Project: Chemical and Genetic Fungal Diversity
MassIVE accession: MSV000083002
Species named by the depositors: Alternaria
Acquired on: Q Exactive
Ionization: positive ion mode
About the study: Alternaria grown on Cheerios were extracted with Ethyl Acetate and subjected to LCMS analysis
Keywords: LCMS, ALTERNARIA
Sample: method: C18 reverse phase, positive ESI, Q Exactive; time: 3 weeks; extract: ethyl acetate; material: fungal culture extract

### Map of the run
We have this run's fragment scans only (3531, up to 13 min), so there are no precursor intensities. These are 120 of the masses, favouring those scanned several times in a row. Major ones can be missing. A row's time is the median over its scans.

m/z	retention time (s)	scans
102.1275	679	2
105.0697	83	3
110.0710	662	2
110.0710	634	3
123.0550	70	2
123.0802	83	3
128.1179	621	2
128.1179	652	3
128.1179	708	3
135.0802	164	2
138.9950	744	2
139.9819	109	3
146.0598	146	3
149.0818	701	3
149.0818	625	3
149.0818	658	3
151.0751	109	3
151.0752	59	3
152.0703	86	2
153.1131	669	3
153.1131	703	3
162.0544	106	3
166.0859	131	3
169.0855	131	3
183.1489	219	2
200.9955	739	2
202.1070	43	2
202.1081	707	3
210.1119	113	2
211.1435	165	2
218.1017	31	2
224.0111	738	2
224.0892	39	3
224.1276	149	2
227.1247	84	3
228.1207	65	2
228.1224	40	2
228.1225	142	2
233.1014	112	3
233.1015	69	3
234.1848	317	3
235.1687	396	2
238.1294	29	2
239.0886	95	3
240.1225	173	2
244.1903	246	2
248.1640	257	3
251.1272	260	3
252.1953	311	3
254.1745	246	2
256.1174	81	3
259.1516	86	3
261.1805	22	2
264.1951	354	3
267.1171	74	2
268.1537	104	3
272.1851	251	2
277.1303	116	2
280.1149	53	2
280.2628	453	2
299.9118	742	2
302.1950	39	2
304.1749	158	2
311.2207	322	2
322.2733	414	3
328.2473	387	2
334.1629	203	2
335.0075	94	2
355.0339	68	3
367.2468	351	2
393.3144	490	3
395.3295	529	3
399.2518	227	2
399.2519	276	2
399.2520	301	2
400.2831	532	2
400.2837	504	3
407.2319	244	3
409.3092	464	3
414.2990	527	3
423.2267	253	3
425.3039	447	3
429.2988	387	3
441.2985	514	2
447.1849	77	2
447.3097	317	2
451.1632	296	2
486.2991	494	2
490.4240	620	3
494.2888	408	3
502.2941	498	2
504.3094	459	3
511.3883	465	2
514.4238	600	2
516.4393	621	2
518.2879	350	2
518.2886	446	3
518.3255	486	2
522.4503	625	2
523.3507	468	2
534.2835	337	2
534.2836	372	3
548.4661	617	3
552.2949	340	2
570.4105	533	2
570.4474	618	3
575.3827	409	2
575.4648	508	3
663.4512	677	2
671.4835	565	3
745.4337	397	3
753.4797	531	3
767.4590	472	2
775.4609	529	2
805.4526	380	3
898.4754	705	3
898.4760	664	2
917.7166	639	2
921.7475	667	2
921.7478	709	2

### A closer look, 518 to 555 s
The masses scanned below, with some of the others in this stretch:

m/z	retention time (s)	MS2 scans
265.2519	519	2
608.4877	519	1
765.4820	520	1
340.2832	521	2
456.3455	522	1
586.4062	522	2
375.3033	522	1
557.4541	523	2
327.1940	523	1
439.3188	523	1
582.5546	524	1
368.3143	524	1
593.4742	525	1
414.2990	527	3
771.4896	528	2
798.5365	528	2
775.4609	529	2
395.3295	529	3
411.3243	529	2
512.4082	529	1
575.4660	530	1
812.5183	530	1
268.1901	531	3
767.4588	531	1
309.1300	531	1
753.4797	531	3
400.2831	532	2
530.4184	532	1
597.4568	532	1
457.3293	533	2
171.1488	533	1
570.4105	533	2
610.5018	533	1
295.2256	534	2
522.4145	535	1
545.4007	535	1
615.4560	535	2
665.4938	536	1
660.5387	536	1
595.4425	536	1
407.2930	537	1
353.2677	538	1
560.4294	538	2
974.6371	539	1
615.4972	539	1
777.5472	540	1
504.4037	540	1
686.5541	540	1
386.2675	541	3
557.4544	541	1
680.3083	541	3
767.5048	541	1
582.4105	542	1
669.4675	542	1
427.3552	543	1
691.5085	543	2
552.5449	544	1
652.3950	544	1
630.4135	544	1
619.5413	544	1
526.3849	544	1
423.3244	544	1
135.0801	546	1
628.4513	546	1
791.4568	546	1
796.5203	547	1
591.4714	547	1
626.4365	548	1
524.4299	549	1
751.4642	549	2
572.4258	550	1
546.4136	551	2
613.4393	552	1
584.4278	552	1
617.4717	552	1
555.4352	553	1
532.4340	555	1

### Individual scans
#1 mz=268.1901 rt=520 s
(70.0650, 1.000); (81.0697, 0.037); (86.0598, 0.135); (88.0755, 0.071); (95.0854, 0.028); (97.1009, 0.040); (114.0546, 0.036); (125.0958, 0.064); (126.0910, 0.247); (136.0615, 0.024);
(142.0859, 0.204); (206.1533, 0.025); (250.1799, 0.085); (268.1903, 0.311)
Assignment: The ion is C15H26NO3+. (p = 1.00).
Assigned peaks:
- 70.0650 C4H8N+
- 86.0598 C4H8NO+
- 88.0755 C4H10NO+
- 97.1009 C7H13+
- 125.0958 C8H13O+
- 126.0910 C7H12NO+
- 142.0859 C7H12NO2+
- 250.1799 C15H24NO2+
- 268.1903 C15H26NO3+ (precursor)

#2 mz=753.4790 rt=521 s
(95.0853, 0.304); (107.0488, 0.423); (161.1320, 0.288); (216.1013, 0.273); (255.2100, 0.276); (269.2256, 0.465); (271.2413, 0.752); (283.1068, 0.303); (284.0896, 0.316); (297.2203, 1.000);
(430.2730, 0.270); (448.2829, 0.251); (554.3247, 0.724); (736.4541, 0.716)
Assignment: Precursor loses NH3 to 736.4541. Fragments with one fitting formula: 161.1320 C12H17+, 107.0488 C7H7O+, 95.0853 C7H11+. Candidate ion formulas, none certain: C40H70N2O9P+ 0.19.

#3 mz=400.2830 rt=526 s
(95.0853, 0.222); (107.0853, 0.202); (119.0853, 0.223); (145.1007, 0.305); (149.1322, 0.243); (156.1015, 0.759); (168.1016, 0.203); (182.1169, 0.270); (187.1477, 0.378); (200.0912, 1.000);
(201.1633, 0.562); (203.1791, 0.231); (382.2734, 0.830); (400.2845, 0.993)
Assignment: Likely formula C25H37NO3 ([M+H]+, ion C25H38NO3+). (p = 0.92).
Assigned peaks:
- 95.0853 C7H11+
- 107.0853 C8H11+
- 119.0853 C9H11+
- 145.1007 C11H13+
- 149.1322 C11H17+
- 156.1015 C8H14NO2+
- 168.1016 C9H14NO2+
- 182.1169 C10H16NO2+
- 187.1477 C14H19+
- 201.1633 C15H21+
- 203.1791 C15H23+
- 382.2734 C25H36NO2+
- 400.2845 C25H38NO3+ (precursor)
Ranked candidates for C25H37NO3 [M+H]+:
- 0.42 CC=C(C)C1C(C)=CC2CCCC(C)C2C1C(=O)C1=C(O)C(C(C)C)N(C)C1=O
- 0.04 CC=C(C)C1C(C)=CC2CCCC(C)C2C1C(O)=C1C(=O)NC(C(C)CC)C1=O (in silico)
- 0.54 none of these

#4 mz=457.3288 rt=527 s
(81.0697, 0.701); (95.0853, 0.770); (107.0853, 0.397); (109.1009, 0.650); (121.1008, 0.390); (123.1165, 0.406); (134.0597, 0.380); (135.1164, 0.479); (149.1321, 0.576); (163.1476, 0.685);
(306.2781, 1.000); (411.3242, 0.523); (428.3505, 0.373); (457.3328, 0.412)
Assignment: Likely formula C29H44O4 ([M+H]+, ion C29H45O4+). (p = 0.79). Class: Prenol lipids.
Assigned peaks:
- 81.0697 C6H9+
- 95.0853 C7H11+
- 107.0853 C8H11+
- 109.1009 C8H13+
- 121.1008 C9H13+
- 123.1165 C9H15+
- 135.1164 C10H15+
- 149.1321 C11H17+
- 163.1476 C12H19+
- 411.3242 C28H43O2+
- 457.3328 C29H45O4+ (precursor)

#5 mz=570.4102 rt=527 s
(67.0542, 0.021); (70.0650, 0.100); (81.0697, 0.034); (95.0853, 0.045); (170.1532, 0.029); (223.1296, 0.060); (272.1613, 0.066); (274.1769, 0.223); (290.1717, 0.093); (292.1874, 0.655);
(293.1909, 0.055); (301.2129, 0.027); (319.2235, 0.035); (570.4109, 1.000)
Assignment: Tentative composition C33H57NNaO5+. Another ion of the same compound would help confirm this. (p = 0.88).
Assigned peaks:
- 70.0650 C4H8N+
- 81.0697 C6H9+
- 95.0853 C7H11+
- 170.1532 C10H20NO+
- 223.1296 C11H20NaO3+
- 272.1613 C15H23NNaO2+
- 274.1769 C15H25NNaO2+
- 290.1717 C15H25NNaO3+
- 292.1874 C15H27NNaO3+
- 301.2129 C18H30NaO2+
- 319.2235 C18H32NaO3+
- 570.4109 C33H57NNaO5+ (precursor)

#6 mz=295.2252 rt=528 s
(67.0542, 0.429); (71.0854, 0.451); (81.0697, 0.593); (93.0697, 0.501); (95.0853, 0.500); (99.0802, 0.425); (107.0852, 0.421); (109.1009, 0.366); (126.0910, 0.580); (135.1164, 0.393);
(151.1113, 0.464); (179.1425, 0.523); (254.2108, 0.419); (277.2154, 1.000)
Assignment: Precursor loses H2O to 277.2154. Fragments with one fitting formula: 151.1113 C10H15O+, 135.1164 C10H15+, 109.1009 C8H13+, 107.0852 C8H11+, 99.0802 C6H11O+, 95.0853 C7H11+, 93.0697 C7H9+, 81.0697 C6H9+, 71.0854 C5H11+, 67.0542 C5H7+.

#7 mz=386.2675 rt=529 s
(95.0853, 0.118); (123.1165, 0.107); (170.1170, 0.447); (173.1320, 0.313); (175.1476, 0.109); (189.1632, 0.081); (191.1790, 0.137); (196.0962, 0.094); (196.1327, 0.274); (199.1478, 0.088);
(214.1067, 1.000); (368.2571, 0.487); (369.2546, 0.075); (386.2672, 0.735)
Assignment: Likely formula C24H35NO3 ([M+H]+, ion C24H36NO3+). (p = 0.91).
Assigned peaks:
- 95.0853 C7H11+
- 123.1165 C9H15+
- 170.1170 C9H16NO2+
- 173.1320 C13H17+
- 175.1476 C13H19+
- 189.1632 C14H21+
- 191.1790 C14H23+
- 196.0962 C10H14NO3+
- 196.1327 C11H18NO2+
- 199.1478 C15H19+
- 368.2571 C24H34NO2+
- 386.2672 C24H36NO3+ (precursor)

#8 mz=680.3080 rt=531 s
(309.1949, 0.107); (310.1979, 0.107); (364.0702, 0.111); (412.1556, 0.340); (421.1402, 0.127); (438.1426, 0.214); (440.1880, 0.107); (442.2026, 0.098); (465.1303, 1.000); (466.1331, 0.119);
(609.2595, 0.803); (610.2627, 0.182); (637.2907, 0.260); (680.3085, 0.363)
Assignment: Unassigned.

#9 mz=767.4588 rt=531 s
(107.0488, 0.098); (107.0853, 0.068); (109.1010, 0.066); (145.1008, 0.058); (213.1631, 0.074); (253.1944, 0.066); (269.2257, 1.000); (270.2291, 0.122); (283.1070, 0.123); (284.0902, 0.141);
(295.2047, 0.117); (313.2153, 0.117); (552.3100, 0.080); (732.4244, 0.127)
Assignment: Fragments with one fitting formula: 145.1008 C11H13+, 109.1010 C8H13+, 107.0853 C8H11+, 107.0488 C7H7O+.

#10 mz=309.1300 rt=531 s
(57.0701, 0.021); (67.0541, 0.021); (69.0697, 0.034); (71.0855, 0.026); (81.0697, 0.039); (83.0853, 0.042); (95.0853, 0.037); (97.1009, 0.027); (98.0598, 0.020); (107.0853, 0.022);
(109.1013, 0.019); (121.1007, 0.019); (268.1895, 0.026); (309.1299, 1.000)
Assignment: Likely formula C14H22O6 ([M+Na]+, ion C14H22NaO6+). (p = 0.73).
Assigned peaks:
- 57.0701 C4H9+
- 67.0541 C5H7+
- 69.0697 C5H9+
- 71.0855 C5H11+
- 81.0697 C6H9+
- 83.0853 C6H11+
- 95.0853 C7H11+
- 97.1009 C7H13+
- 107.0853 C8H11+
- 109.1013 C8H13+
- 121.1007 C9H13+
- 309.1299 C14H22NaO6+ (precursor)

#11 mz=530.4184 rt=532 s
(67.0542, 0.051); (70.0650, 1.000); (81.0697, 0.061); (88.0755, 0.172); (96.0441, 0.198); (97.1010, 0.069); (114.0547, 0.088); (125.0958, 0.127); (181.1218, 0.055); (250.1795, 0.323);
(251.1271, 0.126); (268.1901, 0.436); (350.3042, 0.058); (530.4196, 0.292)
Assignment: Likely formula C33H55NO4 ([M+H]+, ion C33H56NO4+). (p = 0.82). Class: Fatty Acyls.
Assigned peaks:
- 67.0542 C5H7+
- 70.0650 C4H8N+
- 81.0697 C6H9+
- 88.0755 C4H10NO+
- 96.0441 C5H6NO+
- 97.1010 C7H13+
- 114.0547 C5H8NO2+
- 125.0958 C8H13O+
- 181.1218 C11H17O2+
- 250.1795 C15H24NO2+
- 251.1271 C14H19O4+
- 268.1901 C15H26NO3+
- 350.3042 C22H40NO2+
- 530.4196 C33H56NO4+ (precursor)

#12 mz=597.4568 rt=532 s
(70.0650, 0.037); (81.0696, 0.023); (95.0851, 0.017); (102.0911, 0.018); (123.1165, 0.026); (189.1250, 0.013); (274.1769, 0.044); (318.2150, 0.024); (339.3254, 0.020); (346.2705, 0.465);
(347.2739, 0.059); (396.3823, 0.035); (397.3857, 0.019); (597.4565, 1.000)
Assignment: Fragments with one fitting formula: 123.1165 C9H15+, 70.0650 C4H8N+.

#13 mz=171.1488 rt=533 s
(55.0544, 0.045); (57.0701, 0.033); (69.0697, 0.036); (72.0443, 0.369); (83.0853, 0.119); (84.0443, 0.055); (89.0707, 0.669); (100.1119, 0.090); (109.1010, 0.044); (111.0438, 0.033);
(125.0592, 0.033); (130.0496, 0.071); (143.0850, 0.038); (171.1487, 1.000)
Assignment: Tentatively 3-Cyclohexyl-1,1-dimethylurea, CN(C)C(=O)NC1CCCCC1 (C9H18N2O, [M+H]+). (p = 0.63).
Assigned peaks:
- 55.0544 C4H7+
- 57.0701 C4H9+
- 69.0697 C5H9+
- 72.0443 C3H6NO+
- 83.0853 C6H11+
- 84.0443 C4H6NO+
- 89.0707 C3H9N2O+
- 100.1119 C6H14N+
- 109.1010 C8H13+
- 171.1487 C9H19N2O+ (precursor)
Ranked candidates for C9H18N2O [M+H]+:
- 0.63 3-Cyclohexyl-1,1-dimethylurea, CN(C)C(=O)NC1CCCCC1
- 0.37 none of these

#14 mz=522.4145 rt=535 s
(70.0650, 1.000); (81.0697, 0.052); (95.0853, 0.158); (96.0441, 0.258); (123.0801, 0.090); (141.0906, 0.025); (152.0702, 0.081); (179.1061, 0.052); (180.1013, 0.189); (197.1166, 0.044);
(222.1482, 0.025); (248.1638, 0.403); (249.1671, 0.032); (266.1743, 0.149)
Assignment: The ion is C31H56NO5+. (p = 0.97).
Assigned peaks:
- 70.0650 C4H8N+
- 81.0697 C6H9+
- 95.0853 C7H11+
- 96.0441 C5H6NO+
- 123.0801 C8H11O+
- 152.0702 C8H10NO2+
- 179.1061 C11H15O2+
- 180.1013 C10H14NO2+
- 197.1166 C11H17O3+
- 248.1638 C15H22NO2+
- 266.1743 C15H24NO3+

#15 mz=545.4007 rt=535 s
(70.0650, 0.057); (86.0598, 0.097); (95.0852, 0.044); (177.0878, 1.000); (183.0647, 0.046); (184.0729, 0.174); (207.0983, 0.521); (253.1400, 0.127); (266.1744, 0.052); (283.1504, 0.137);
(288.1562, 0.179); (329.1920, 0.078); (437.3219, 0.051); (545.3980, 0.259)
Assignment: Fragments with one fitting formula: 86.0598 C4H8NO+, 70.0650 C4H8N+.

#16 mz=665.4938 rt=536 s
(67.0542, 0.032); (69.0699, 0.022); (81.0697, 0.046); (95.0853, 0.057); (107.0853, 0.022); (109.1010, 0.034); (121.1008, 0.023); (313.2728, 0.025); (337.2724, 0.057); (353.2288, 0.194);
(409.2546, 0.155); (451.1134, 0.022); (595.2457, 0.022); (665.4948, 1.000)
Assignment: Tentative composition C37H70NaO8+.
Assigned peaks:
- 67.0542 C5H7+
- 69.0699 C5H9+
- 81.0697 C6H9+
- 95.0853 C7H11+
- 107.0853 C8H11+
- 109.1010 C8H13+
- 121.1008 C9H13+
- 313.2728 C19H37O3+
- 337.2724 C21H37O3+
- 353.2288 C18H34NaO5+
- 409.2546 C21H38NaO6+
- 665.4948 C37H70NaO8+ (precursor)

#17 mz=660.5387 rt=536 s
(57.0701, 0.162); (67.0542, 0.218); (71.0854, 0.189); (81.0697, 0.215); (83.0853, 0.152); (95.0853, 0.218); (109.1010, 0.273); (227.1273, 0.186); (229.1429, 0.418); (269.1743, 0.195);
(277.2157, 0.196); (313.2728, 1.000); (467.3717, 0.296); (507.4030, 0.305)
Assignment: Tentative composition C37H74NO8+.
Assigned peaks:
- 57.0701 C4H9+
- 67.0542 C5H7+
- 71.0854 C5H11+
- 81.0697 C6H9+
- 83.0853 C6H11+
- 95.0853 C7H11+
- 109.1010 C8H13+
- 227.1273 C12H19O4+
- 229.1429 C12H21O4+
- 269.1743 C15H25O4+
- 277.2157 C18H29O2+
- 313.2728 C19H37O3+

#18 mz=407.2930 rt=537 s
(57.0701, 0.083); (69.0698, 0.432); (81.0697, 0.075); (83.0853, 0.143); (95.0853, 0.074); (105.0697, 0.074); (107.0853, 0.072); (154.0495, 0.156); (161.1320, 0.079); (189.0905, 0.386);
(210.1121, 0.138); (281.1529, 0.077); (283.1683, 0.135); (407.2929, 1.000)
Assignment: Likely formula C28H38O2 ([M+H]+, ion C28H39O2+). (p = 0.77).
Assigned peaks:
- 57.0701 C4H9+
- 69.0698 C5H9+
- 81.0697 C6H9+
- 83.0853 C6H11+
- 95.0853 C7H11+
- 105.0697 C8H9+
- 107.0853 C8H11+
- 161.1320 C12H17+
- 189.0905 C12H13O2+
- 281.1529 C19H21O2+
- 283.1683 C19H23O2+
- 407.2929 C28H39O2+ (precursor)

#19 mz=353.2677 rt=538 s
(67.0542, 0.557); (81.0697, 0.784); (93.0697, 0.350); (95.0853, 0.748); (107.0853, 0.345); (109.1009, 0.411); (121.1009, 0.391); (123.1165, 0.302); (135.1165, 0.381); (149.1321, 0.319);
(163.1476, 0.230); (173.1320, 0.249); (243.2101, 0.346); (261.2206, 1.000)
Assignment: The ion is C21H37O4+. (p = 1.00). Class: Fatty Acyls.
Assigned peaks:
- 67.0542 C5H7+
- 81.0697 C6H9+
- 93.0697 C7H9+
- 95.0853 C7H11+
- 107.0853 C8H11+
- 109.1009 C8H13+
- 121.1009 C9H13+
- 123.1165 C9H15+
- 135.1165 C10H15+
- 149.1321 C11H17+
- 163.1476 C12H19+
- 173.1320 C13H17+
- 243.2101 C18H27+
- 261.2206 C18H29O+

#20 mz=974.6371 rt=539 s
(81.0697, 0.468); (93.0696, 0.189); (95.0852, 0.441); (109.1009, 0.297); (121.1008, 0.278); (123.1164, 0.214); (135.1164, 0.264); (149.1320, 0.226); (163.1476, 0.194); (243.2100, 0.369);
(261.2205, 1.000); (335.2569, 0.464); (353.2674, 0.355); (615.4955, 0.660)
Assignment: Fragments with one fitting formula: 163.1476 C12H19+, 149.1320 C11H17+, 135.1164 C10H15+, 123.1164 C9H15+, 121.1008 C9H13+, 109.1009 C8H13+, 95.0852 C7H11+, 93.0696 C7H9+, 81.0697 C6H9+.

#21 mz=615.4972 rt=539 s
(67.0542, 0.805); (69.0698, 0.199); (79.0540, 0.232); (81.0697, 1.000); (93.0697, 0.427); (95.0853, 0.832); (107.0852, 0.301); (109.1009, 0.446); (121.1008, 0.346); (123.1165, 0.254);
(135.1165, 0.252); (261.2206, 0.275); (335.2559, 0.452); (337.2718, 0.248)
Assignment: The ion is C39H67O5+. (p = 0.99). Class: Glycerolipids.
Assigned peaks:
- 67.0542 C5H7+
- 69.0698 C5H9+
- 79.0540 C6H7+
- 81.0697 C6H9+
- 93.0697 C7H9+
- 95.0853 C7H11+
- 107.0852 C8H11+
- 109.1009 C8H13+
- 121.1008 C9H13+
- 123.1165 C9H15+
- 135.1165 C10H15+
- 261.2206 C18H29O+
- 337.2718 C21H37O3+

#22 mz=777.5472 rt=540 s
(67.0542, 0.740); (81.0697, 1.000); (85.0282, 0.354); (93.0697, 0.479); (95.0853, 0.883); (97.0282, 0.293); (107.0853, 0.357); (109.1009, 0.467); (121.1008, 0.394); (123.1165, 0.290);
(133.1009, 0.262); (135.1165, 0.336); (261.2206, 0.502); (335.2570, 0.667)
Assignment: Fragments with one fitting formula: 135.1165 C10H15+, 133.1009 C10H13+, 123.1165 C9H15+, 121.1008 C9H13+, 109.1009 C8H13+, 107.0853 C8H11+, 97.0282 C5H5O2+, 95.0853 C7H11+, 93.0697 C7H9+, 85.0282 C4H5O2+, 81.0697 C6H9+, 67.0542 C5H7+. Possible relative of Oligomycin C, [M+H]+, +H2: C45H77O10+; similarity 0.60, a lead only.

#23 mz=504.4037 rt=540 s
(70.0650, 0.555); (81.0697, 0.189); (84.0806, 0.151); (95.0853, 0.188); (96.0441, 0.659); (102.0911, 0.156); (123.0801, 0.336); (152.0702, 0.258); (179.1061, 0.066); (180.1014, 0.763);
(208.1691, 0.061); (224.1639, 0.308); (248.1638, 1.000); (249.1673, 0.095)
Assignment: The ion is C31H54NO4+. (p = 0.97).
Assigned peaks:
- 70.0650 C4H8N+
- 81.0697 C6H9+
- 84.0806 C5H10N+
- 95.0853 C7H11+
- 96.0441 C5H6NO+
- 102.0911 C5H12NO+
- 123.0801 C8H11O+
- 152.0702 C8H10NO2+
- 179.1061 C11H15O2+
- 180.1014 C10H14NO2+
- 208.1691 C13H22NO+
- 224.1639 C13H22NO2+
- 248.1638 C15H22NO2+

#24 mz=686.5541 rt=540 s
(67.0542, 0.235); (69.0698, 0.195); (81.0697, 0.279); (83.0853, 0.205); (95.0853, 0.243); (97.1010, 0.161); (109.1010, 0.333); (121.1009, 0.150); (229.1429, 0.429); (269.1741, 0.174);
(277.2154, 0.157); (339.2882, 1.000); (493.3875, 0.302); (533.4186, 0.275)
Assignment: Tentative composition C39H76NO8+.
Assigned peaks:
- 67.0542 C5H7+
- 69.0698 C5H9+
- 81.0697 C6H9+
- 83.0853 C6H11+
- 95.0853 C7H11+
- 97.1010 C7H13+
- 109.1010 C8H13+
- 121.1009 C9H13+
- 229.1429 C12H21O4+
- 269.1741 C15H25O4+
- 277.2154 C18H29O2+
- 339.2882 C21H39O3+

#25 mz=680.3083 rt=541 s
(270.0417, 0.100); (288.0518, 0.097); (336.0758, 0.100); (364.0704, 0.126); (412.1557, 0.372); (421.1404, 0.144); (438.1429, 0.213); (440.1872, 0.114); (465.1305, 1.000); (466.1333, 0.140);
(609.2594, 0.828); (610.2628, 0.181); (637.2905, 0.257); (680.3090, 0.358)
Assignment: No annotation.

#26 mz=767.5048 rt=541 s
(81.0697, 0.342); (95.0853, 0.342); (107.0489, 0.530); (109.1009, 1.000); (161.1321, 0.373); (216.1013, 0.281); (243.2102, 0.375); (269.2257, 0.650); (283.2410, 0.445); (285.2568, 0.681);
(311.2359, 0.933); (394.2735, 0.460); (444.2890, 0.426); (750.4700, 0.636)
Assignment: Fragments with one fitting formula: 161.1321 C12H17+, 109.1009 C8H13+, 107.0489 C7H7O+, 95.0853 C7H11+, 81.0697 C6H9+.

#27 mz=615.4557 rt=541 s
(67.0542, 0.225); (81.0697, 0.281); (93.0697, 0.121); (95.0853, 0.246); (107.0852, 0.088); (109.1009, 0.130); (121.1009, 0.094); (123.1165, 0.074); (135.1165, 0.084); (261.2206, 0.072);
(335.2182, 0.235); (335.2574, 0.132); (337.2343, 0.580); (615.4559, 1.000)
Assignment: Tentative composition C36H64NaO6+. This scan alone may not settle the call. (p = 0.73).
Assigned peaks:
- 67.0542 C5H7+
- 81.0697 C6H9+
- 93.0697 C7H9+
- 95.0853 C7H11+
- 107.0852 C8H11+
- 109.1009 C8H13+
- 121.1009 C9H13+
- 123.1165 C9H15+
- 135.1165 C10H15+
- 261.2206 C18H29O+
- 335.2182 C18H32NaO4+
- 335.2574 C21H35O3+
- 337.2343 C18H34NaO4+
- 615.4559 C36H64NaO6+ (precursor)

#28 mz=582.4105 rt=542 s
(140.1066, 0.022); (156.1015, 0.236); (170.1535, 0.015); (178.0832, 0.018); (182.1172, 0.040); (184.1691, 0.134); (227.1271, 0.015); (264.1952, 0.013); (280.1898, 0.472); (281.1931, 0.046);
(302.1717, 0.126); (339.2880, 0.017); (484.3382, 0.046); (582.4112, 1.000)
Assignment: Tentative composition C34H57NNaO5+. Another ion of the same compound would help confirm this. (p = 0.74).
Assigned peaks:
- 140.1066 C8H14NO+
- 156.1015 C8H14NO2+
- 182.1172 C10H16NO2+
- 184.1691 C11H22NO+
- 280.1898 C16H26NO3+
- 302.1717 C16H25NNaO3+
- 484.3382 C28H47NNaO4+
- 582.4112 C34H57NNaO5+ (precursor)

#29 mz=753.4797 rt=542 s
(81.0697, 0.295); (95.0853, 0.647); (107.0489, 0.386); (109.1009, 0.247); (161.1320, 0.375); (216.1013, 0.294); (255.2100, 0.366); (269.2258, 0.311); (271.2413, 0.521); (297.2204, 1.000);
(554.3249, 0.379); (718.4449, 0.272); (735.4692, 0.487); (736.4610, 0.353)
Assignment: Precursor loses H2O to 735.4692. Fragments with one fitting formula: 161.1320 C12H17+, 109.1009 C8H13+, 107.0489 C7H7O+, 95.0853 C7H11+, 81.0697 C6H9+. Candidate ion formulas, none certain: C47H65N2O6+ 0.13.

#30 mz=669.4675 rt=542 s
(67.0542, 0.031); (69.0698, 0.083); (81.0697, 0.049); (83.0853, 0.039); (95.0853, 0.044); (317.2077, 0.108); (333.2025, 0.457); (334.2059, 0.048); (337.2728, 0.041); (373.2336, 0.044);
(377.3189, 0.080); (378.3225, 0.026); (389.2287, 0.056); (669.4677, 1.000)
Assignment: Tentative composition C39H66NaO7+.
Assigned peaks:
- 67.0542 C5H7+
- 69.0698 C5H9+
- 81.0697 C6H9+
- 83.0853 C6H11+
- 95.0853 C7H11+
- 317.2077 C18H30NaO3+
- 333.2025 C18H30NaO4+
- 337.2728 C21H37O3+
- 373.2336 C21H34NaO4+
- 377.3189 C28H41+
- 389.2287 C21H34NaO5+
- 669.4677 C39H66NaO7+ (precursor)

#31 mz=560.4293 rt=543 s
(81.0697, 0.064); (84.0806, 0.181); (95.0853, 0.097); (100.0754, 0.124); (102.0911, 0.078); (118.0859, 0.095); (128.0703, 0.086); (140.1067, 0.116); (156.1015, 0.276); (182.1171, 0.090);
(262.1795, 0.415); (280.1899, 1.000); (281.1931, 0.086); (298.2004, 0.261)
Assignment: Tentative composition C34H58NO5+. (p = 0.78).
Assigned peaks:
- 81.0697 C6H9+
- 84.0806 C5H10N+
- 95.0853 C7H11+
- 100.0754 C5H10NO+
- 102.0911 C5H12NO+
- 118.0859 C5H12NO2+
- 128.0703 C6H10NO2+
- 140.1067 C8H14NO+
- 156.1015 C8H14NO2+
- 182.1171 C10H16NO2+
- 262.1795 C16H24NO2+
- 280.1899 C16H26NO3+
- 298.2004 C16H28NO4+

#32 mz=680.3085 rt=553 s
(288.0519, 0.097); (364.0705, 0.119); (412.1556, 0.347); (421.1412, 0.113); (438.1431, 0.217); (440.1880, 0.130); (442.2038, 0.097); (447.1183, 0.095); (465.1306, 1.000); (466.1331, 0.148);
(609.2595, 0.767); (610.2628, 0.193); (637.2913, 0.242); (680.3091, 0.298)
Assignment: Unknown.

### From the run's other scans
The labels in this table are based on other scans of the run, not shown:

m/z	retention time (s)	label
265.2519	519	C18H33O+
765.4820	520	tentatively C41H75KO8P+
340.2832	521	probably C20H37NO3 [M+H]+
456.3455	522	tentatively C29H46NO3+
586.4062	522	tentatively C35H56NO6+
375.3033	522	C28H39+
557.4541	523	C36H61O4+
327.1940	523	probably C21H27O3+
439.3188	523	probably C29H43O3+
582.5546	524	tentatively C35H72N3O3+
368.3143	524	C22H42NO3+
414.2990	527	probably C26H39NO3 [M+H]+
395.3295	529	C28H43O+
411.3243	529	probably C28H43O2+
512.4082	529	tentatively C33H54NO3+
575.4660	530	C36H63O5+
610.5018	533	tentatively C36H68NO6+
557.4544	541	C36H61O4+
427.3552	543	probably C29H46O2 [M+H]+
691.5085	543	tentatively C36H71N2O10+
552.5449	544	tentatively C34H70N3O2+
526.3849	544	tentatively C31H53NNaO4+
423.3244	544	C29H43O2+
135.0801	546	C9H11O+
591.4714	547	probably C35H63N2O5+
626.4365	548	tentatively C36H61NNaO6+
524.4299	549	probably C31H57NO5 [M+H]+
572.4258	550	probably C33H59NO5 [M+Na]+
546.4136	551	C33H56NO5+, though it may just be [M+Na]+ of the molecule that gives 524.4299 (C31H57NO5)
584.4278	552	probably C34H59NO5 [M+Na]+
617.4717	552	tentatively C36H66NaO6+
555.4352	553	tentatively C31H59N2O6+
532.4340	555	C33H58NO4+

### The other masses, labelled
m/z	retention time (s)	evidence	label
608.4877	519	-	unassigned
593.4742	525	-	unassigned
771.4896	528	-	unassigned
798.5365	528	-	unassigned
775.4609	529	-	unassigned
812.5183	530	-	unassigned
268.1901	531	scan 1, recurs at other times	C15H26NO3+ (perhaps background, or a peak's tail)
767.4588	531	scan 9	unassigned
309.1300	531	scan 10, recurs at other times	probably C14H22O6 [M+Na]+ (perhaps background, or a peak's tail)
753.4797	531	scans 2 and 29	unassigned
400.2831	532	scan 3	probably C25H37NO3 [M+H]+
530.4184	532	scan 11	probably C33H55NO4 [M+H]+
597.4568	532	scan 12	unassigned
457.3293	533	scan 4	probably C29H44O4 [M+H]+
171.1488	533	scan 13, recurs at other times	tentatively 3-Cyclohexyl-1,1-dimethylurea, C9H18N2O [M+H]+ (perhaps background, or a peak's tail)
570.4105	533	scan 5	tentatively C33H57NNaO5+
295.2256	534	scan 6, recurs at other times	unassigned (perhaps background, or a peak's tail)
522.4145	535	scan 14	C31H56NO5+
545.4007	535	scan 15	unassigned
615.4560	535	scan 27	tentatively C36H64NaO6+
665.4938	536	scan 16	tentatively C37H70NaO8+
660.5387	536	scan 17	tentatively C37H74NO8+
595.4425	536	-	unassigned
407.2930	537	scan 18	probably C28H38O2 [M+H]+
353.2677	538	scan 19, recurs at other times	C21H37O4+ (perhaps background, or a peak's tail)
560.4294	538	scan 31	tentatively C34H58NO5+
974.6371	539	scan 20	unassigned
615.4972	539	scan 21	C39H67O5+
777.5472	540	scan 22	unassigned
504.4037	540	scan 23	C31H54NO4+
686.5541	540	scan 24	tentatively C39H76NO8+
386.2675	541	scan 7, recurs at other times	probably C24H35NO3 [M+H]+ (perhaps background, or a peak's tail)
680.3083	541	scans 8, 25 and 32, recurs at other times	unassigned (perhaps background, or a peak's tail)
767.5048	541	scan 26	unassigned
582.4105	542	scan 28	tentatively C34H57NNaO5+
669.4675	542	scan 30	tentatively C39H66NaO7+
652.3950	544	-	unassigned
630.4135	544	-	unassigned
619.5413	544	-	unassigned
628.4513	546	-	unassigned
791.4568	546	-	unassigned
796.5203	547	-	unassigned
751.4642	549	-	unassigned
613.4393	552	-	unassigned